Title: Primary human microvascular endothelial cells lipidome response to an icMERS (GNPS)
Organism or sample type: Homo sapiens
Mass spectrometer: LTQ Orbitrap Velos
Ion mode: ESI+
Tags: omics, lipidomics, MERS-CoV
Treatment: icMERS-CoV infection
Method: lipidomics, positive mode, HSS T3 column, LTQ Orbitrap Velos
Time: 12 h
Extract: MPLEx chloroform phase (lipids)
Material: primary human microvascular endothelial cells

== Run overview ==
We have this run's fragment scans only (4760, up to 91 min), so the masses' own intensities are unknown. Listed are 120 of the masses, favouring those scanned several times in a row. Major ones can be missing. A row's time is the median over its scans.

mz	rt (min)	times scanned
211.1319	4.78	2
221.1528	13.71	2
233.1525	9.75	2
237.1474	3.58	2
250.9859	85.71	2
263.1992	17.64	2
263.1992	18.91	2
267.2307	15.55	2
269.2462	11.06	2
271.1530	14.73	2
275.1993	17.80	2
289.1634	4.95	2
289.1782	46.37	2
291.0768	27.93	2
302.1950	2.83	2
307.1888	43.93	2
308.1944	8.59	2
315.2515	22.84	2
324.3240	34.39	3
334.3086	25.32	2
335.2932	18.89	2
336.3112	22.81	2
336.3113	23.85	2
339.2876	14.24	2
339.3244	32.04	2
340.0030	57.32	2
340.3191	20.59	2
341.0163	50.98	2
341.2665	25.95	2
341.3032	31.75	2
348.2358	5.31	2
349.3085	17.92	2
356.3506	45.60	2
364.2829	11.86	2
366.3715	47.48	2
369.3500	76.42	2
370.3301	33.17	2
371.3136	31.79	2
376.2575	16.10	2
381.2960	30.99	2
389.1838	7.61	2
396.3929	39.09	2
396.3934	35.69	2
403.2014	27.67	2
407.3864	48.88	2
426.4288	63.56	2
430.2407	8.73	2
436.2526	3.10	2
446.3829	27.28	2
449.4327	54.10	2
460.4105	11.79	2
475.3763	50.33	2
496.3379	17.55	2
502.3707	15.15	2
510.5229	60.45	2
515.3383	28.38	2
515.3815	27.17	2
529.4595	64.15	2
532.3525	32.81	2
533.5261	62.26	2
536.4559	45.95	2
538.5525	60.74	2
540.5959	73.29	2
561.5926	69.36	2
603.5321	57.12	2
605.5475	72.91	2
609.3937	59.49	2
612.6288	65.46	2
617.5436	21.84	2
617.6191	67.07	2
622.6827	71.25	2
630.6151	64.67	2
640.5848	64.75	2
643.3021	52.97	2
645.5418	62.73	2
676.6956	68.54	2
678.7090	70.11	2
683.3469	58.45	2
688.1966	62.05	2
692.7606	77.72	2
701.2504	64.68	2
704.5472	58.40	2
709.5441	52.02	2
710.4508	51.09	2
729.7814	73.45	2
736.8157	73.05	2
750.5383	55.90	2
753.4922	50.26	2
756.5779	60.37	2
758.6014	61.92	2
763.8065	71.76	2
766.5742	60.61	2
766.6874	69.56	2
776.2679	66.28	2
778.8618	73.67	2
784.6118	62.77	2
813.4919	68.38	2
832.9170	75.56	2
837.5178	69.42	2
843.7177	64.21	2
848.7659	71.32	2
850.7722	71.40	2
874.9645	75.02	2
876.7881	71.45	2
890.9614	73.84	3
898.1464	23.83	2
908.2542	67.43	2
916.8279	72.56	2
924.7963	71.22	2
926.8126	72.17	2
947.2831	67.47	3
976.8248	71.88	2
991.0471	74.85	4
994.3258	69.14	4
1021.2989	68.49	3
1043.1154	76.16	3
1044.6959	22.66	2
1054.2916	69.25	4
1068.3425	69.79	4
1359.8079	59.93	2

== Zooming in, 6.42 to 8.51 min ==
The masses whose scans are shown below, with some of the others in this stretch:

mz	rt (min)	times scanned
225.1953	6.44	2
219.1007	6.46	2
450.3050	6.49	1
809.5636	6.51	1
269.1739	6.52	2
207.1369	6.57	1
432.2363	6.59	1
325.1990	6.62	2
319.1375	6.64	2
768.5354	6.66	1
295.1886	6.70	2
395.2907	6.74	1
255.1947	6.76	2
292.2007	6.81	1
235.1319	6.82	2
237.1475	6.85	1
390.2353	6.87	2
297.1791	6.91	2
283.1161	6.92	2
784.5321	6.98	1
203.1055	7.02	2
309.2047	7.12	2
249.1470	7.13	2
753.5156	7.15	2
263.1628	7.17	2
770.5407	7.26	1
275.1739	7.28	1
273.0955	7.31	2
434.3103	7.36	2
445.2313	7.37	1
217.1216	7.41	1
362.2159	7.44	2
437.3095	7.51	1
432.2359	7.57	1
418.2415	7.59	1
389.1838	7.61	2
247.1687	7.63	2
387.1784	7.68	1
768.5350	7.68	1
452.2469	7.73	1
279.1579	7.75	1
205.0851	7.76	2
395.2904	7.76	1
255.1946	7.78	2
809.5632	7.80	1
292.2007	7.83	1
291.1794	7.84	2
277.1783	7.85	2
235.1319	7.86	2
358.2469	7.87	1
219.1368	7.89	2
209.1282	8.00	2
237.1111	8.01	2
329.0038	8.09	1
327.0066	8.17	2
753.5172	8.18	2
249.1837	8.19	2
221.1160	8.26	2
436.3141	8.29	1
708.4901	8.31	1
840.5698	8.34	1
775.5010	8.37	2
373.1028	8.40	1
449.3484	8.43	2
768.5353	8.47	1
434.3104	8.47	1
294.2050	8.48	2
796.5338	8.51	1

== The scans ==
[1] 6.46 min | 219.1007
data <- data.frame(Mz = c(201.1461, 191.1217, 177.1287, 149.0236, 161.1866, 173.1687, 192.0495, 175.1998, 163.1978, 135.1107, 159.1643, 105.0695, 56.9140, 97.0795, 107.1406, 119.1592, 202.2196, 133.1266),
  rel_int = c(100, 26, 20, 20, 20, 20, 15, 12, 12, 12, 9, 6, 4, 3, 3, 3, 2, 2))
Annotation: Composition C13H15O3+; not identified further. This scan alone may not settle the call. Much of the strong signal is not assigned to this ion.

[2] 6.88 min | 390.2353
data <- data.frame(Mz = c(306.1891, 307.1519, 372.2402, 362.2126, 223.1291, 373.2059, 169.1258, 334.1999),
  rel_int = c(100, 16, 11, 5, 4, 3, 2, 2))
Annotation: Composition C21H32N3O4+; not identified further. This scan alone may not settle the call. Much of the strong signal is not assigned to this ion.

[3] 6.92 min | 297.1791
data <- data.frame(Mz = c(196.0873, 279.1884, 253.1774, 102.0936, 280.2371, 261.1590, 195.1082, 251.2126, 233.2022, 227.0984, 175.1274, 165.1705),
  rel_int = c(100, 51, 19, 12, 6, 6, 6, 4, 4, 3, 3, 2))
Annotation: Likely formula C15H24N2O4 ([M+H]+, ion C15H25N2O4+). This scan alone may not settle the call. Confidence 0.71.
Peak formulas, by exact mass: 261.1590 C15H21N2O2+ (2 H2O lost) | 196.0873 C14H12O+•

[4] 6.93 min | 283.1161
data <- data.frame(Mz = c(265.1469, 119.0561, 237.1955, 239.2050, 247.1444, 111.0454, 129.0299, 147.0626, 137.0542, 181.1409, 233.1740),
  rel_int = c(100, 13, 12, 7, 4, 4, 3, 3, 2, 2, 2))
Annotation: Composition C14H19O6+; not identified further. This scan alone may not settle the call. Much of the strong signal is not assigned to this ion.

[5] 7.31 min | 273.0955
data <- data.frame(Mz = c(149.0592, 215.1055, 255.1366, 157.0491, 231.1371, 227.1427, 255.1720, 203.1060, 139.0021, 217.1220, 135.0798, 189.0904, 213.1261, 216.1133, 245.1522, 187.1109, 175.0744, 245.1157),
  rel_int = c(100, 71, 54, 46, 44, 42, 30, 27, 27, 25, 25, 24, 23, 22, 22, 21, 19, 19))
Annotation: No confident formula. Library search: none.

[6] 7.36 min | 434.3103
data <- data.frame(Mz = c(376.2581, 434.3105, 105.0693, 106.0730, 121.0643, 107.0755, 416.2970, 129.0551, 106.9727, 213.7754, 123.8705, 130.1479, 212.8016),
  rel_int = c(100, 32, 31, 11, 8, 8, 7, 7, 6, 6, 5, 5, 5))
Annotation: By mass alone: 129.0551 C6H9O3+, 105.0693 C8H9+. No confident formula. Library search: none.

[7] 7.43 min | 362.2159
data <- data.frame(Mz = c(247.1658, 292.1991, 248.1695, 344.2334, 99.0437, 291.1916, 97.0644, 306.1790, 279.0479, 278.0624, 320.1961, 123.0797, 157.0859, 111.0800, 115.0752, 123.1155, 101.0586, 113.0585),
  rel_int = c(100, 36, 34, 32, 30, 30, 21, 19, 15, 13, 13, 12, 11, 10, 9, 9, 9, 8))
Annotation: Ion formula probably C17H32NO7+. This spectrum alone may not be enough to confirm it.

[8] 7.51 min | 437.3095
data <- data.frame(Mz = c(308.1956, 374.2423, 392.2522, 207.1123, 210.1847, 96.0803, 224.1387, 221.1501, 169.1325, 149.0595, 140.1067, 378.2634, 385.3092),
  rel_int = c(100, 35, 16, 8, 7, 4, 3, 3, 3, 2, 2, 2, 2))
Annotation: Ion formula probably C23H41N4O4+. Confidence 0.54.
Peak formulas, by exact mass: 392.2522 C21H34N3O4+ (C2H7N lost) | 374.2423 C21H32N3O3+ | 308.1956 C16H26N3O3+ (C7H15NO lost) | 210.1847 C13H24NO+ | 207.1123 C11H15N2O2+

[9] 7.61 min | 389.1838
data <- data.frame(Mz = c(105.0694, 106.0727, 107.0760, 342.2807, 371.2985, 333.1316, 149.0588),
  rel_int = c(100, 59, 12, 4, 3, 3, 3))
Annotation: By mass alone: 105.0694 C8H9+. Ranked ion formulas (unconfirmed): C24H25N2O3+ 0.53. If right, neutral C24H24N2O3, [M+H]+. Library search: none.

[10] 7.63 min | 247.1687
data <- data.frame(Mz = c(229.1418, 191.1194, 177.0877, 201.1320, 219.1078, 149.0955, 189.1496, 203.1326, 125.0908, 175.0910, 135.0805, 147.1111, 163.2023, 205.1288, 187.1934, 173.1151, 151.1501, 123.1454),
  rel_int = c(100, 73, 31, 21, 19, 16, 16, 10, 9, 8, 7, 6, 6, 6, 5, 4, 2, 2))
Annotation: Composition C16H23O2+; not identified further. This scan alone may not settle the call. Much of the strong signal is not assigned to this ion.

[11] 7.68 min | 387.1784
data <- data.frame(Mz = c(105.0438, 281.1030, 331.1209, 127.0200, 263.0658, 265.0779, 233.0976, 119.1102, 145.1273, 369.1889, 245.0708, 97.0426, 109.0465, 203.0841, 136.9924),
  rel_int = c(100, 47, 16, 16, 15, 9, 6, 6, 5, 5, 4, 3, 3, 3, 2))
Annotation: Ion formula probably C22H27O6+. This scan alone may not settle the call. Much of the strong signal is not assigned to this ion.

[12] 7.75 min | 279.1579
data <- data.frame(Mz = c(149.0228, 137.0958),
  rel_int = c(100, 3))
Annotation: Likely formula C16H22O4 ([M+H]+, ion C16H23O4+). Confidence 0.99.
Peak formulas, by exact mass: 149.0228 C8H5O3+ (C8H18O lost)

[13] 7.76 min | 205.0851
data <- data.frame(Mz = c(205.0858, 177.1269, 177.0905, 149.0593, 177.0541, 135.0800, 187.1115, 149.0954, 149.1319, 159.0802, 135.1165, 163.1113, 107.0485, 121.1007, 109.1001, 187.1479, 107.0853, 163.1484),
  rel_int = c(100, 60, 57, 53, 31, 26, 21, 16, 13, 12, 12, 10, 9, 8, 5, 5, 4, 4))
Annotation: Ion formula probably C12H13O3+. Confidence 0.62.
Possible structures for C12H14O4 [M+H-H2O]+ (probability): 4-(4-ethoxyphenyl)-4-oxobutanoic acid, CCOc1ccc(C(=O)CCC(=O)O)cc1: 0.17 | something else: 0.83
Peak formulas, by exact mass: 205.0858 C12H13O3+ (precursor) | 177.0905 C11H13O2+ (CO lost) | 177.0541 C10H9O3+ (C2H4 lost) | 159.0802 C11H11O+ (CH2O2 lost) | 149.0954 C10H13O+ (C2O2 lost) | 149.0593 C9H9O2+ (C3H4O lost) | 135.0800 C9H11O+ (C3H2O2 lost) | 121.1007 C9H13+ (C3O3 lost) | 107.0853 C8H11+ (C4H2O3 lost) | 107.0485 C7H7O+ (C5H6O2 lost)

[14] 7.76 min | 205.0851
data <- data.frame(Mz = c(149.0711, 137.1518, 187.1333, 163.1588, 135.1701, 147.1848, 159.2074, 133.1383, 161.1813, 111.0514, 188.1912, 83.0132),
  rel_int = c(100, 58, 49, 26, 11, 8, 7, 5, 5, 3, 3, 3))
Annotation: Ion formula probably C12H13O3+. This scan alone may not settle the call. Much of the strong signal is not assigned to this ion.

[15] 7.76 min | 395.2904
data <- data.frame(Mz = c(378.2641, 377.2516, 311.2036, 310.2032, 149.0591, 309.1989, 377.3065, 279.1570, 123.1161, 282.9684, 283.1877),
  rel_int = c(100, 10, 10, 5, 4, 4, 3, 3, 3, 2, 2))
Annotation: Losses from the precursor: NH3 to 378.2641. Ranked ion formulas (unconfirmed): C22H39N2O4+ 0.62. Assuming C22H39N2O4+: fragments: 378.2641 C22H36NO4+, 149.0591 C9H9O2+. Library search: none.

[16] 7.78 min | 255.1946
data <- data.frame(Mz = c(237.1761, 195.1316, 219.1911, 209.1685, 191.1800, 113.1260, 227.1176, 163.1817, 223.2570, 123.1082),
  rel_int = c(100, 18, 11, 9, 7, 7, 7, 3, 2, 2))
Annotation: Composition C15H27O3+; not identified further. This scan alone may not settle the call. Much of the strong signal is not assigned to this ion.

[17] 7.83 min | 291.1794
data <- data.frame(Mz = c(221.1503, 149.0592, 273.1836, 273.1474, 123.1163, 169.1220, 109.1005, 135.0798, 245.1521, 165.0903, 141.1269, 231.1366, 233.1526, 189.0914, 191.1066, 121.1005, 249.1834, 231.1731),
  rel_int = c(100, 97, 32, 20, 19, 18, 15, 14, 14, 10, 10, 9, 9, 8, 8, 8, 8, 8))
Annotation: By mass alone: 169.1220 C10H17O2+, 123.1163 C9H15+, 109.1005 C8H13+. No confident formula. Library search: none.

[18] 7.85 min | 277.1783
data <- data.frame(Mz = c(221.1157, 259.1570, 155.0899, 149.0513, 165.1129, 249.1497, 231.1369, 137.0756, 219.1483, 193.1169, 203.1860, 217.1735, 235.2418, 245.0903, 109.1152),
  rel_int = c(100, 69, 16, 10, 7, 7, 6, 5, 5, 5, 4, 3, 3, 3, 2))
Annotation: Ion formula probably C17H25O3+. Confidence 0.82.
Peak formulas, by exact mass: 231.1369 C15H19O2+ (C2H6O lost) | 221.1157 C13H17O3+ (C4H8 lost)

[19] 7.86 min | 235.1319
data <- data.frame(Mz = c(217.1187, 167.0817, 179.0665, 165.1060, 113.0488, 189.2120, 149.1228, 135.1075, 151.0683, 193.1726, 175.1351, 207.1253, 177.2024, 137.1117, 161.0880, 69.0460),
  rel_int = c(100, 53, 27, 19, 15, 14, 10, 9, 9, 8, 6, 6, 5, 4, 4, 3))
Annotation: Composition C14H19O3+; not identified further. This scan alone may not settle the call. Much of the strong signal is not assigned to this ion.

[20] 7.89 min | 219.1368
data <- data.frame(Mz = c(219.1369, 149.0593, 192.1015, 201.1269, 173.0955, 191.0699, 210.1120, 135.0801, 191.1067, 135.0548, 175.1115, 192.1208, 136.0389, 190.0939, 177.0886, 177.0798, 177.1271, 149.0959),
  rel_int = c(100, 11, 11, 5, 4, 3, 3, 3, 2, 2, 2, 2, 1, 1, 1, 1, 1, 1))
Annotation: Likely formula C14H18O2 ([M+H]+, ion C14H19O2+). Confidence 0.87.
Peak formulas, by exact mass: 219.1369 C14H19O2+ (precursor) | 201.1269 C14H17O+ (H2O lost) | 191.1067 C12H15O2+ (C2H4 lost) | 177.1271 C12H17O+ (C2H2O lost) | 175.1115 C12H15O+ (C2H4O lost) | 173.0955 C12H13O+ (C2H6O lost) | 149.0959 C10H13O+ (C4H6O lost) | 149.0593 C9H9O2+ (C5H10 lost) | 135.0801 C9H11O+ (C5H8O lost)

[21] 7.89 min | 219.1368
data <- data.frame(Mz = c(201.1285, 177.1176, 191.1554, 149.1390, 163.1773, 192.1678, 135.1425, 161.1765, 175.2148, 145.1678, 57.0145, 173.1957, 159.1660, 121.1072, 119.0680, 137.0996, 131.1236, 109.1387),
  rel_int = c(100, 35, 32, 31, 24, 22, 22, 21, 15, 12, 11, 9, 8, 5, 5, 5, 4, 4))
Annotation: Composition C14H19O2+; not identified further. This scan alone may not settle the call.

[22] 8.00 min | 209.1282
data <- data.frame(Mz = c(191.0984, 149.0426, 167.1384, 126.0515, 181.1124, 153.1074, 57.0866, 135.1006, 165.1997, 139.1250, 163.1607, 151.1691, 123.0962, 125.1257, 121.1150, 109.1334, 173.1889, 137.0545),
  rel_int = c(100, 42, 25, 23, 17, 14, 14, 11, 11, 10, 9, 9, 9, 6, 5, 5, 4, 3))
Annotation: Composition C11H17N2O2+; not identified further. This scan alone may not settle the call. Much of the strong signal is not assigned to this ion.

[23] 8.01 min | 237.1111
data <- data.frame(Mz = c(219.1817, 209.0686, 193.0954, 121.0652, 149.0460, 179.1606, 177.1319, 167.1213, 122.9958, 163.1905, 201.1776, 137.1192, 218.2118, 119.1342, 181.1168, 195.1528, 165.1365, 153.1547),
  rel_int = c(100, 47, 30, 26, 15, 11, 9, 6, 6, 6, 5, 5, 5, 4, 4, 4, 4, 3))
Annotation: Composition C13H17O4+; not identified further. This scan alone may not settle the call. Much of the strong signal is not assigned to this ion.

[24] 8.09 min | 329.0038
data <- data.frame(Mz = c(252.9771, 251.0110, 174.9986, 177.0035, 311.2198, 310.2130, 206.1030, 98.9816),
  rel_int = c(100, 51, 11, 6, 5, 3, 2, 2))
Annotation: Reads as inorganic or metal-containing ion. Confidence 0.80.

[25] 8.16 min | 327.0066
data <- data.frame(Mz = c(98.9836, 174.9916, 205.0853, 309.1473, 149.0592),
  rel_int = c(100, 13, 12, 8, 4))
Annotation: Ion formula probably C9H19Cl3O4P+. Confidence 0.86.
Possible structures for C9H18Cl3O4P [M+H]+ (probability): Tris(1-chloro-2-propyl)phosphate, CC(CCl)OP(=O)(OC(C)CCl)OC(C)CCl: 0.28 | Tris(2-chloropropyl) phosphate, CC(Cl)COP(=O)(OCC(C)Cl)OCC(C)Cl: 0.11 | something else: 0.61

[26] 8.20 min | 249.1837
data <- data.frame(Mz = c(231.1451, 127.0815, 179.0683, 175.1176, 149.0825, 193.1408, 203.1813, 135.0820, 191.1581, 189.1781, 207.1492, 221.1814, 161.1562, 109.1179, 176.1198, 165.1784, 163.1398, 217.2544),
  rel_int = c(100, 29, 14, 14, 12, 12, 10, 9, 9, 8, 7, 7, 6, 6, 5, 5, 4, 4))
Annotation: Ion formula probably C16H25O2+. This scan alone may not settle the call. Much of the strong signal is not assigned to this ion.

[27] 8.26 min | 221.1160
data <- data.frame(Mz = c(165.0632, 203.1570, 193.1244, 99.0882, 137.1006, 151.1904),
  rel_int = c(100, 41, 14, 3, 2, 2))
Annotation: Composition C13H17O3+; not identified further. This scan alone may not settle the call. Much of the strong signal is not assigned to this ion.

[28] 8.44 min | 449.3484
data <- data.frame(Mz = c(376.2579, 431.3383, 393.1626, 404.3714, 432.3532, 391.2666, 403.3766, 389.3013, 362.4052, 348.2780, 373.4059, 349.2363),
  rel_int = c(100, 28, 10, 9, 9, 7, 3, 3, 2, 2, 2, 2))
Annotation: Losses from the precursor: H2O to 431.3383. Ranked ion formulas (unconfirmed): C25H45N4O3+ 0.23. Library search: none.

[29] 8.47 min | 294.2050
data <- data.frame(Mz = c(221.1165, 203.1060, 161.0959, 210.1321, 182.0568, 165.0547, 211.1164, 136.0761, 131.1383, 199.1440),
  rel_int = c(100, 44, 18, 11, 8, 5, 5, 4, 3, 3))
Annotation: Likely formula C17H24O3 ([M+NH4]+, ion C17H28NO3+). Confidence 0.80.
Peak formulas, by exact mass: 221.1165 C13H17O3+ (C4H11N lost) | 165.0547 C9H9O3+ (C8H19N lost) | 161.0959 C11H13O+ (C6H15NO2 lost)

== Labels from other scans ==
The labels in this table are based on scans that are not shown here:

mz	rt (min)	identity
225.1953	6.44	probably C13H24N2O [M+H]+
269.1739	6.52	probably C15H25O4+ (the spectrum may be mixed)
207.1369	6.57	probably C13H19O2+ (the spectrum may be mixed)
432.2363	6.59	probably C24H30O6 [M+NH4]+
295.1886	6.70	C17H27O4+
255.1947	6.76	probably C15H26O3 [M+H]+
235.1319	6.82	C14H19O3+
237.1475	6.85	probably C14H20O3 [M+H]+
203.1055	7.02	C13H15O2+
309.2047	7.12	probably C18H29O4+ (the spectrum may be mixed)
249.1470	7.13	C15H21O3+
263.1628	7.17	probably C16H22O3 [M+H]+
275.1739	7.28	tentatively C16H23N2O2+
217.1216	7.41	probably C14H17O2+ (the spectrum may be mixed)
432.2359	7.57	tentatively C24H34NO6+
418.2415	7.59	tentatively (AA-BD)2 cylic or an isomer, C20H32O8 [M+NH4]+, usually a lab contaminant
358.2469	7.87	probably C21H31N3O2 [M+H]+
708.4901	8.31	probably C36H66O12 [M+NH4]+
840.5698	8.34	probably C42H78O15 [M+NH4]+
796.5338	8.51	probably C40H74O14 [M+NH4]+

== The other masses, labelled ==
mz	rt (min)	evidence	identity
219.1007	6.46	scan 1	probably C13H15O3+ (the spectrum may be mixed)
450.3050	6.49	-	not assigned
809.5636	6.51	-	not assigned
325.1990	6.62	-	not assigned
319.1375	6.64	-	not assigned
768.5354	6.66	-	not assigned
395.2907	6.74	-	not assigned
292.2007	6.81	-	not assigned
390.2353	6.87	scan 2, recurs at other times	probably C21H32N3O4+ (the spectrum may be mixed) (perhaps background, or a peak's tail)
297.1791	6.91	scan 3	probably C15H24N2O4 [M+H]+
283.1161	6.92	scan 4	probably C14H19O6+ (the spectrum may be mixed)
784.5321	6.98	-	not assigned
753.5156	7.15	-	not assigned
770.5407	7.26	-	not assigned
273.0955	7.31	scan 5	not assigned
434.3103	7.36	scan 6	not assigned
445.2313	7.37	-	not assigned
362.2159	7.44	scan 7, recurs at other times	tentatively C17H32NO7+ (perhaps background, or a peak's tail)
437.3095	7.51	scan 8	tentatively C23H41N4O4+
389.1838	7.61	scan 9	not assigned
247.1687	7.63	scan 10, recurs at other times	probably C16H23O2+ (the spectrum may be mixed) (perhaps background, or a peak's tail)
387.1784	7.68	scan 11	tentatively C22H27O6+ (the spectrum may be mixed)
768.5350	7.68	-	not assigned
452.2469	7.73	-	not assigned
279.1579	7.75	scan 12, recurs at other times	probably C16H22O4 [M+H]+ (perhaps background, or a peak's tail)
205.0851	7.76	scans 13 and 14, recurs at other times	tentatively C12H13O3+ (perhaps background, or a peak's tail)
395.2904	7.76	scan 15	not assigned
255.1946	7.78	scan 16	probably C15H27O3+ (the spectrum may be mixed)
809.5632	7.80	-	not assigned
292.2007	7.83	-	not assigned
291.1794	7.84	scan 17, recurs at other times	not assigned (perhaps background, or a peak's tail)
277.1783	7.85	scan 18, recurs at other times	tentatively C17H25O3+ (perhaps background, or a peak's tail)
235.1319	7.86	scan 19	probably C14H19O3+ (the spectrum may be mixed)
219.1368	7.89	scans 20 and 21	probably C14H18O2 [M+H]+
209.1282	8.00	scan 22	probably C11H17N2O2+ (the spectrum may be mixed)
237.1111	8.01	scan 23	probably C13H17O4+ (the spectrum may be mixed)
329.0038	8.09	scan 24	probably an inorganic or metal-containing ion
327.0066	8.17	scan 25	tentatively C9H19Cl3O4P+
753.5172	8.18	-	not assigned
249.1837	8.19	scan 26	tentatively C16H25O2+ (the spectrum may be mixed)
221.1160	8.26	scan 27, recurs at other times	probably C13H17O3+ (the spectrum may be mixed) (perhaps background, or a peak's tail)
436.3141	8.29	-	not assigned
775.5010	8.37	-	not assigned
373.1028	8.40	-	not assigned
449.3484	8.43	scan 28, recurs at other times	not assigned (perhaps background, or a peak's tail)
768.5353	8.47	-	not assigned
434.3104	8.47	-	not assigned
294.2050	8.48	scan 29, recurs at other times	probably C17H24O3 [M+NH4]+ (perhaps background, or a peak's tail)